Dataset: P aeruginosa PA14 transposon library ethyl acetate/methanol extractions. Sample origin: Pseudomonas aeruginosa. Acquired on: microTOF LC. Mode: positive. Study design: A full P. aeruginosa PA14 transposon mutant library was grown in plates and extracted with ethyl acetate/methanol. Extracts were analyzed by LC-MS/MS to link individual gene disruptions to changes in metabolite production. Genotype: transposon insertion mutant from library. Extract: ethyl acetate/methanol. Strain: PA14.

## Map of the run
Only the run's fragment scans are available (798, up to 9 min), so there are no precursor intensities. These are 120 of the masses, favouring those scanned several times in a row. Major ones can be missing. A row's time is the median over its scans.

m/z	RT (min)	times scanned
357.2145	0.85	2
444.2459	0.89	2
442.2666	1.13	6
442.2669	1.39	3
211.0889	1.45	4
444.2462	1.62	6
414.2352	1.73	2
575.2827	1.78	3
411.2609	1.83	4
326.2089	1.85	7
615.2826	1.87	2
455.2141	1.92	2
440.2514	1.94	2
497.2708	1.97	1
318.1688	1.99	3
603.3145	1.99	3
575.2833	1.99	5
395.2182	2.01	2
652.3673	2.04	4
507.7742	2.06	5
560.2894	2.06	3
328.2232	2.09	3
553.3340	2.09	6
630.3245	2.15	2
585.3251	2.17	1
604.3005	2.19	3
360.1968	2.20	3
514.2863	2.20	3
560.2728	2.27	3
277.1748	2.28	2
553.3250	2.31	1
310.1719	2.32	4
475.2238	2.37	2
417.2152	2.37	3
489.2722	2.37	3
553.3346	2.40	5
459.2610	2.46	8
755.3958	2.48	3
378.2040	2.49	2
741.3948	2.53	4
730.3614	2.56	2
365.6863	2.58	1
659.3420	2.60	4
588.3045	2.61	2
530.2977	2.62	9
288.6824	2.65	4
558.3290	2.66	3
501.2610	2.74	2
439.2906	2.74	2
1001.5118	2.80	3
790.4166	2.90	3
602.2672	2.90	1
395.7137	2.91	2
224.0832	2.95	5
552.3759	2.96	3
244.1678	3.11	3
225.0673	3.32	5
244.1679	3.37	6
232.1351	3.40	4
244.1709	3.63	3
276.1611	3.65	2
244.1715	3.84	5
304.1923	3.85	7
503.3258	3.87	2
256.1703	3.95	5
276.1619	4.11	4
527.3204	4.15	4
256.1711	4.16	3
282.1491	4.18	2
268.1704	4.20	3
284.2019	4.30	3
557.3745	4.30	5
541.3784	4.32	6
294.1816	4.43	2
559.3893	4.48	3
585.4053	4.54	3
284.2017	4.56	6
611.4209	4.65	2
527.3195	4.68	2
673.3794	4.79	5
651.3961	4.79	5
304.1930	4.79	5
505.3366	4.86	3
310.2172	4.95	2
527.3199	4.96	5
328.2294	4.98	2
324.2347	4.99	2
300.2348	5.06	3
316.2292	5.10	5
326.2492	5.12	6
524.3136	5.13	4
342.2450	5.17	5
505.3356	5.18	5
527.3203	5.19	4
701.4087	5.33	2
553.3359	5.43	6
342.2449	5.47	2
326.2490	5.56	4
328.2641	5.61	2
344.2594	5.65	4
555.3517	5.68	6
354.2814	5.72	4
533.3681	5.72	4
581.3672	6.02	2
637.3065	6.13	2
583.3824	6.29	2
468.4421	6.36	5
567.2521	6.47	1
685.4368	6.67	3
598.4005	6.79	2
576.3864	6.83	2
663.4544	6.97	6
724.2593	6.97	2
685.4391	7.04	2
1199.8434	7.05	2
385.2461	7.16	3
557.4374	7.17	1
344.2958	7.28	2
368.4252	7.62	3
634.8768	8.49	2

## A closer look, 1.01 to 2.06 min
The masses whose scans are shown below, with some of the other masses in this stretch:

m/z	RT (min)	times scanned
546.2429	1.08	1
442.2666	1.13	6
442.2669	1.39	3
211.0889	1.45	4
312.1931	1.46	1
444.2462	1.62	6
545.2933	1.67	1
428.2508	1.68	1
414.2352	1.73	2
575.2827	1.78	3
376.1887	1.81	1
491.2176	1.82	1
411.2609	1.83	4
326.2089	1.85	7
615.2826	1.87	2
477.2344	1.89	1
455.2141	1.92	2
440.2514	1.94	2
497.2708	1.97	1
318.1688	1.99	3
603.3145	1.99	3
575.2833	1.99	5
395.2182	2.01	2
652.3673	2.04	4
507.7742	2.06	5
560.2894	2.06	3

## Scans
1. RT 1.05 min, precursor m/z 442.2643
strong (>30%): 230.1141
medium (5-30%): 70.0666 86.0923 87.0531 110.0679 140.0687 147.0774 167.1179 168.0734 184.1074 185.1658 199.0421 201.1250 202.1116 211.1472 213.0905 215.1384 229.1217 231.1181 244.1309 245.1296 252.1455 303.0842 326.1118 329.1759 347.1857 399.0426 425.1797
Ion C20H36N5O6+, likely [M+H]+ of C20H35N5O6; structure open. A better scan would help confirm this. Estimated probability 0.74.

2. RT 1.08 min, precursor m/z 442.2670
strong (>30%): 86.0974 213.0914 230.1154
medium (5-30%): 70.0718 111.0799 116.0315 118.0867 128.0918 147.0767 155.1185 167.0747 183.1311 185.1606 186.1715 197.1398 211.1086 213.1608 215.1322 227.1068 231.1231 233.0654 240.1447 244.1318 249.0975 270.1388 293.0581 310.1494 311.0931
Ion C20H36N5O6+, likely [M+H]+ of C20H35N5O6; structure open. A better scan would help confirm this. Estimated probability 0.72.

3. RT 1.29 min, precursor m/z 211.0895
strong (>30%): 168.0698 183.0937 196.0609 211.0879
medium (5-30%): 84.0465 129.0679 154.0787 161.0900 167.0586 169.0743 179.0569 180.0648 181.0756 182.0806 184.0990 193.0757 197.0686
Mass differences fit CO to 183.0937. Assigned product ions: 197.0686 C12H9N2O+, 183.0937 C12H11N2+. Likely Pyocyanin, C[n+]1c2ccccc2nc2c([O-])cccc21 (C13H10N2O, [M+H]+). Estimated probability 0.88.
Chance of each structure for C13H10N2O [M+H]+:
Pyocyanin, C[n+]1c2ccccc2nc2c([O-])cccc21 (0.88)
none of these (0.12)

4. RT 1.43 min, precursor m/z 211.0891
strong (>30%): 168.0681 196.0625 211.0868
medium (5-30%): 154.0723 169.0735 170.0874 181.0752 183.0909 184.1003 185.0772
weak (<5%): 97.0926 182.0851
Likely Pyocyanin, C[n+]1c2ccccc2nc2c([O-])cccc21 (C13H10N2O, [M+H]+). Estimated probability 0.89.
Chance of each structure for C13H10N2O [M+H]+:
Pyocyanin, C[n+]1c2ccccc2nc2c([O-])cccc21 (0.89)
none of these (0.11)

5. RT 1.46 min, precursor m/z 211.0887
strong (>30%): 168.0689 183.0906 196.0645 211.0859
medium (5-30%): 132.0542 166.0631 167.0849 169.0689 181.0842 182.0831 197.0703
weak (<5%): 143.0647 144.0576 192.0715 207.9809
Assigned ions: 183.0906 C12H11N2+, 166.0631 C12H8N+. Likely Pyocyanin, C[n+]1c2ccccc2nc2c([O-])cccc21 (C13H10N2O, [M+H]+). Estimated probability 0.88.
Chance of each structure for C13H10N2O [M+H]+:
Pyocyanin, C[n+]1c2ccccc2nc2c([O-])cccc21 (0.88)
none of these (0.12)

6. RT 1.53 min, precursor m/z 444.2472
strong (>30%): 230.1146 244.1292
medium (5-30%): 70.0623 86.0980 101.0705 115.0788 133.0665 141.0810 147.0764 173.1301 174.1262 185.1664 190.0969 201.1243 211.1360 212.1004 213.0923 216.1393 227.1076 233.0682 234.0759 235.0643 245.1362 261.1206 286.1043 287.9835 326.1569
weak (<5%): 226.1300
Tentative composition C19H34N5O7+. A better scan would help confirm this. Estimated probability 0.74.

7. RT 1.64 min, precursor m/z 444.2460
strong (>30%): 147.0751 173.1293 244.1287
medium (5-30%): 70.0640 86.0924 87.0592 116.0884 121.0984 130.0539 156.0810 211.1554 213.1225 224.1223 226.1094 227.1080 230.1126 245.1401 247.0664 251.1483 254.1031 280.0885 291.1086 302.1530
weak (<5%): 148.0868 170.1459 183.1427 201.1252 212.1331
Tentative composition C19H34N5O7+. Estimated probability 0.51.

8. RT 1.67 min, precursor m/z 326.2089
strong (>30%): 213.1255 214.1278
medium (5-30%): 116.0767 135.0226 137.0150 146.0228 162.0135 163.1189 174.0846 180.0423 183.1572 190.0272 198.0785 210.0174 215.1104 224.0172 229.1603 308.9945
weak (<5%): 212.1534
Ion C16H28N3O4+, likely [M+H]+ of C16H27N3O4; structure open. A better scan would help confirm this. Estimated probability 0.78.
Chance of each structure for C16H27N3O4 [M+H]+:
Ile-Pro-Pro, CCC(C)C(N)C(=O)N1CCCC1C(=O)N1CCCC1C(=O)O (0.27)
Leu-Pro-Pro, CC(C)CC(N)C(=O)N1CCCC1C(=O)N1CCCC1C(=O)O (0.26)
none of these (0.47)

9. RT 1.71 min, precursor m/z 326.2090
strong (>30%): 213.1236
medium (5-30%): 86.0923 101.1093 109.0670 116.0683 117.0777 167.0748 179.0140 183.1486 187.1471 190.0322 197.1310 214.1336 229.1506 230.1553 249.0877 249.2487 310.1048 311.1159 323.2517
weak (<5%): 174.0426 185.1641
Ion C16H28N3O4+, likely [M+H]+ of C16H27N3O4; structure open. Estimated probability 0.76.
Chance of each structure for C16H27N3O4 [M+H]+:
Ile-Pro-Pro, CCC(C)C(N)C(=O)N1CCCC1C(=O)N1CCCC1C(=O)O (0.44)
Leu-Pro-Pro, CC(C)CC(N)C(=O)N1CCCC1C(=O)N1CCCC1C(=O)O (0.20)
none of these (0.36)

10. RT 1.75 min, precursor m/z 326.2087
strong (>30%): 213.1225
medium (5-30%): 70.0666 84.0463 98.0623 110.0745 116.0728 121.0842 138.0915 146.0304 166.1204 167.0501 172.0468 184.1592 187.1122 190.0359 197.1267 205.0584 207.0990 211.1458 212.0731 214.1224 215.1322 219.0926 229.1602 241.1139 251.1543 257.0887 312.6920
Tentative composition C16H28N3O4+. Estimated probability 0.58.
Chance of each structure for C16H27N3O4 [M+H]+:
Ile-Pro-Pro, CCC(C)C(N)C(=O)N1CCCC1C(=O)N1CCCC1C(=O)O (0.34)
Leu-Pro-Pro, CC(C)CC(N)C(=O)N1CCCC1C(=O)N1CCCC1C(=O)O (0.19)
none of these (0.47)

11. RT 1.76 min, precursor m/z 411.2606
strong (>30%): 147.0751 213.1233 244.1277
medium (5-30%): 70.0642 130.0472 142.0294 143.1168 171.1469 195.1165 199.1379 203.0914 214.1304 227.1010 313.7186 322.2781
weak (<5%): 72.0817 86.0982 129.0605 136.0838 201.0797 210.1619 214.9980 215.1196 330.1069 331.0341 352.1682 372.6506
Ion C20H35N4O5+, likely [M+H]+ of C20H34N4O5; structure open. Estimated probability 0.78.
Chance of each structure for C20H34N4O5 [M+H]+:
CC(C)C(N)C(=O)NC(C(=O)N1CCCC1C(=O)N1CCCC1C(=O)O)C(C)C (0.16)
none of these (0.84)

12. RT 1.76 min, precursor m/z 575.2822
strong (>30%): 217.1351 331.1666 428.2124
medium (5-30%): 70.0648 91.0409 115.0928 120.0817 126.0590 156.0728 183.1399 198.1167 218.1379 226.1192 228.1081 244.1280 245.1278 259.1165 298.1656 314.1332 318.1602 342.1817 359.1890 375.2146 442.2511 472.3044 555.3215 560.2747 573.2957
[M+H]+ of C27H38N6O8; a weak lead is NC(=O)CCC(NC(=O)C1CCCN1C(=O)C1CCCN1C(=O)C(N)Cc1ccccc1)C(=O)NC(CO)C(=O)O or something close to it. Estimated probability 0.70. Likely class: Polypeptides. A better scan would help confirm this.

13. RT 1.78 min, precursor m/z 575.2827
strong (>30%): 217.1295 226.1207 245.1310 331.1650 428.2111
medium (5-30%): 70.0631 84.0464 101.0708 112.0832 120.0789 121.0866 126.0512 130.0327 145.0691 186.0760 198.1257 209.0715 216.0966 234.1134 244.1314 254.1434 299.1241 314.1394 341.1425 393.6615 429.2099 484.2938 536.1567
Assigned product ions: 217.1295 C8H17N4O3+, 216.0966 C8H14N3O4+, 121.0866 C5H13O3+. [M+H]+ of C27H38N6O8; a weak lead is NC(=O)CCC(NC(=O)C1CCCN1C(=O)C1CCCN1C(=O)C(N)Cc1ccccc1)C(=O)NC(CO)C(=O)O or something close to it. Estimated probability 0.69.

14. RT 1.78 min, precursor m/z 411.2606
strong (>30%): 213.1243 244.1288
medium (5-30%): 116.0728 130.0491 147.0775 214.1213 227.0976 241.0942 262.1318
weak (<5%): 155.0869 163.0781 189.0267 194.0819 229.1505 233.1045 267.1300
[M+H]+ of C20H34N4O5; a weak lead is CC(C)C(N)C(=O)NC(C(=O)N1CCCC1C(=O)N1CCCC1C(=O)O)C(C)C or something close to it. Estimated probability 0.66.

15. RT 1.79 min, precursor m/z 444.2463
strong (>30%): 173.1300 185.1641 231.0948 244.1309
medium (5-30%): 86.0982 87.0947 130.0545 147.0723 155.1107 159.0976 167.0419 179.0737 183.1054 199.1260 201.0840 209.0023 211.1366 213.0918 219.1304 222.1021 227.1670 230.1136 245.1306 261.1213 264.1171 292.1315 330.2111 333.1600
Ion C19H34N5O7+, likely [M+H]+ of C19H33N5O7; structure open. A better scan would help confirm this. Estimated probability 0.88.
Chance of each structure for C19H33N5O7 [M+H]+:
CC(C)C(NC(=O)C(N)C(C)O)C(=O)N1CCCC1C(=O)NC(CCC(N)=O)C(=O)O (in silico) (0.06)
CCC(C)C(NC(=O)C(N)CO)C(=O)N1CCCC1C(=O)NC(CCC(N)=O)C(=O)O (in silico) (0.04)
none of these (0.90)

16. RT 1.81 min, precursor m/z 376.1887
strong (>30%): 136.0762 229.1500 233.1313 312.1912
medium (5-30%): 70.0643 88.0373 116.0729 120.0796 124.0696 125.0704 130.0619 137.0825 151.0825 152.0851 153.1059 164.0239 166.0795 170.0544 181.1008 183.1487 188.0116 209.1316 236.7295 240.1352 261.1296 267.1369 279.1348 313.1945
Tentative composition C19H26N3O5+. Estimated probability 0.58.
Chance of each structure for C19H25N3O5 [M+H]+:
Pro-Tyr-Pro, O=C(NC(Cc1ccc(O)cc1)C(=O)N1CCCC1C(=O)O)C1CCCN1 (0.21)
Tyr-Pro-Pro, NC(Cc1ccc(O)cc1)C(=O)N1CCCC1C(=O)N1CCCC1C(=O)O (0.06)
O=C(NC(Cc1cccc(O)c1)C(=O)N1CCCC1C(=O)O)C1CCCN1 (in silico) (0.03)
none of these (0.70)

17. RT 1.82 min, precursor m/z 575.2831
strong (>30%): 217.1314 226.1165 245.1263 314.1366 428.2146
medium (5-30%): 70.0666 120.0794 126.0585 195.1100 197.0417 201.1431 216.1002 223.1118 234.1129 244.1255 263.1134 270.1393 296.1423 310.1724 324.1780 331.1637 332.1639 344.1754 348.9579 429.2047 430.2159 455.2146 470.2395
Tentative composition C27H39N6O8+. A better scan would help confirm this. Estimated probability 0.69.
Chance of each structure for C27H38N6O8 [M+H]+:
NC(=O)CCC(NC(=O)C1CCCN1C(=O)C1CCCN1C(=O)C(N)Cc1ccccc1)C(=O)NC(CO)C(=O)O (0.48)
none of these (0.52)

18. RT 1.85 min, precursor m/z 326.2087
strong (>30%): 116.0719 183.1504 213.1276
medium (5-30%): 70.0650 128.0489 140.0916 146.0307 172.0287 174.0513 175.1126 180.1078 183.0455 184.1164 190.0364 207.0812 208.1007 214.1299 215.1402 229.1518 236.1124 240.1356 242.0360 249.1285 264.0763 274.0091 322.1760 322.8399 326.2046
Ion C16H28N3O4+, likely [M+H]+ of C16H27N3O4; structure open. A better scan would help confirm this. Estimated probability 0.71.
Chance of each structure for C16H27N3O4 [M+H]+:
Ile-Pro-Pro, CCC(C)C(N)C(=O)N1CCCC1C(=O)N1CCCC1C(=O)O (0.27)
Leu-Pro-Pro, CC(C)CC(N)C(=O)N1CCCC1C(=O)N1CCCC1C(=O)O (0.26)
none of these (0.47)

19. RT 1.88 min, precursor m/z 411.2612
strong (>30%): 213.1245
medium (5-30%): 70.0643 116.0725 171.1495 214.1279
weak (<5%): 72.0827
Assigned ions: 213.1245 C10H17N2O3+, 171.1495 C9H19N2O+, 70.0643 C4H8N+. [M+H]+ of C20H34N4O5; probably CC(C)C(N)C(=O)NC(C(=O)N1CCCC1C(=O)N1CCCC1C(=O)O)C(C)C or a near isomer. Estimated probability 0.76. Likely class: Polypeptides.

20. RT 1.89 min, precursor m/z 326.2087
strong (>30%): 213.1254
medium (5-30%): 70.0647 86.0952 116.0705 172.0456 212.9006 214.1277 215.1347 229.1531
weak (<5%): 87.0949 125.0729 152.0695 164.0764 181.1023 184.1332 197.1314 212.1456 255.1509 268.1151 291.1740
Fragments: 229.1531 C11H21N2O3+, 116.0705 C5H10NO2+, 70.0647 C4H8N+. Tentative composition C16H28N3O4+. Estimated probability 0.59.
Chance of each structure for C16H27N3O4 [M+H]+:
Ile-Pro-Pro, CCC(C)C(N)C(=O)N1CCCC1C(=O)N1CCCC1C(=O)O (0.33)
Leu-Pro-Pro, CC(C)CC(N)C(=O)N1CCCC1C(=O)N1CCCC1C(=O)O (0.19)
none of these (0.48)

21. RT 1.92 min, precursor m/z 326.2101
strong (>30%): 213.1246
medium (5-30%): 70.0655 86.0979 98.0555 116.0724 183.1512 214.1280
Peaks explained: 213.1246 C10H17N2O3+, 183.1512 C10H19N2O+, 116.0724 C5H10NO2+, 86.0979 C5H12N+, 70.0655 C4H8N+. [M+H]+ of C16H27N3O4; a weak lead is Ile-Pro-Pro, CCC(C)C(N)C(=O)N1CCCC1C(=O)N1CCCC1C(=O)O or something close to it. Estimated probability 0.52. Likely class: Polypeptides.
Chance of each structure for C16H27N3O4 [M+H]+:
Ile-Pro-Pro, CCC(C)C(N)C(=O)N1CCCC1C(=O)N1CCCC1C(=O)O (0.34)
Leu-Pro-Pro, CC(C)CC(N)C(=O)N1CCCC1C(=O)N1CCCC1C(=O)O (0.30)
none of these (0.36)

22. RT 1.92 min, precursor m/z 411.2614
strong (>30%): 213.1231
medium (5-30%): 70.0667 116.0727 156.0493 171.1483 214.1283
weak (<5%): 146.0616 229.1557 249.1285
[M+H]+ of C20H34N4O5; probably CC(C)C(N)C(=O)NC(C(=O)N1CCCC1C(=O)N1CCCC1C(=O)O)C(C)C or a near isomer. Estimated probability 0.74.

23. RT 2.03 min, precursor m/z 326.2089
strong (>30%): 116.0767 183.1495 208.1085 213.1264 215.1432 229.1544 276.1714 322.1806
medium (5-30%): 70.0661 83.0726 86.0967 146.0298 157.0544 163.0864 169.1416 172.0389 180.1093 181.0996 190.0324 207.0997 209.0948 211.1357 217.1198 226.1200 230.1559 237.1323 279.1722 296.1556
Tentative composition C16H28N3O4+. A better scan would help confirm this. Estimated probability 0.69.
Chance of each structure for C16H27N3O4 [M+H]+:
Ile-Pro-Pro, CCC(C)C(N)C(=O)N1CCCC1C(=O)N1CCCC1C(=O)O (0.21)
Leu-Pro-Pro, CC(C)CC(N)C(=O)N1CCCC1C(=O)N1CCCC1C(=O)O (0.20)
none of these (0.59)

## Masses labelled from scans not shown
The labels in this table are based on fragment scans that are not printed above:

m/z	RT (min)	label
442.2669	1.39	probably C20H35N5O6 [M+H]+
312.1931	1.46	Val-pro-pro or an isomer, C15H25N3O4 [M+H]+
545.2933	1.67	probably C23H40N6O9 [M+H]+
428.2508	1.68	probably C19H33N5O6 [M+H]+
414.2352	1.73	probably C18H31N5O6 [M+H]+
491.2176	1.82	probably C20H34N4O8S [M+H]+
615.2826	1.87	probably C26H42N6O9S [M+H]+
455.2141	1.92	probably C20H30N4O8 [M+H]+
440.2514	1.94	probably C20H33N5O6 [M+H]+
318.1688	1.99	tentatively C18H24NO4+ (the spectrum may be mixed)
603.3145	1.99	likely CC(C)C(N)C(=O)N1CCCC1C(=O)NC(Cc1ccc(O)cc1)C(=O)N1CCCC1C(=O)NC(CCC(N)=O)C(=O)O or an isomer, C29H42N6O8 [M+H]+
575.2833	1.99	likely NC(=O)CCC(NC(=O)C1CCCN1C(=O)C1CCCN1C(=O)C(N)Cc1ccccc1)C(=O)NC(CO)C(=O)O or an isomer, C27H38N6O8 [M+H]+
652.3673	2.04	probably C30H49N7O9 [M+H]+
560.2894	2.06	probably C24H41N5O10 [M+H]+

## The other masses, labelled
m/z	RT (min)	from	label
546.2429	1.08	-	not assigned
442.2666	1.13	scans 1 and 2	probably C20H35N5O6 [M+H]+
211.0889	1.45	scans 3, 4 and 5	likely Pyocyanin, C13H10N2O [M+H]+
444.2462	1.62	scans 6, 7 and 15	probably C19H33N5O7 [M+H]+
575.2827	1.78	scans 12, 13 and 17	tentatively NC(=O)CCC(NC(=O)C1CCCN1C(=O)C1CCCN1C(=O)C(N)Cc1ccccc1)C(=O)NC(CO)C(=O)O or an isomer, C27H38N6O8 [M+H]+
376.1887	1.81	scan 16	tentatively C19H26N3O5+
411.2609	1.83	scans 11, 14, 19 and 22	likely CC(C)C(N)C(=O)NC(C(=O)N1CCCC1C(=O)N1CCCC1C(=O)O)C(C)C or an isomer, C20H34N4O5 [M+H]+
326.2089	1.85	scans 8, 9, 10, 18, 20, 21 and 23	tentatively Ile-Pro-Pro or an isomer, C16H27N3O4 [M+H]+
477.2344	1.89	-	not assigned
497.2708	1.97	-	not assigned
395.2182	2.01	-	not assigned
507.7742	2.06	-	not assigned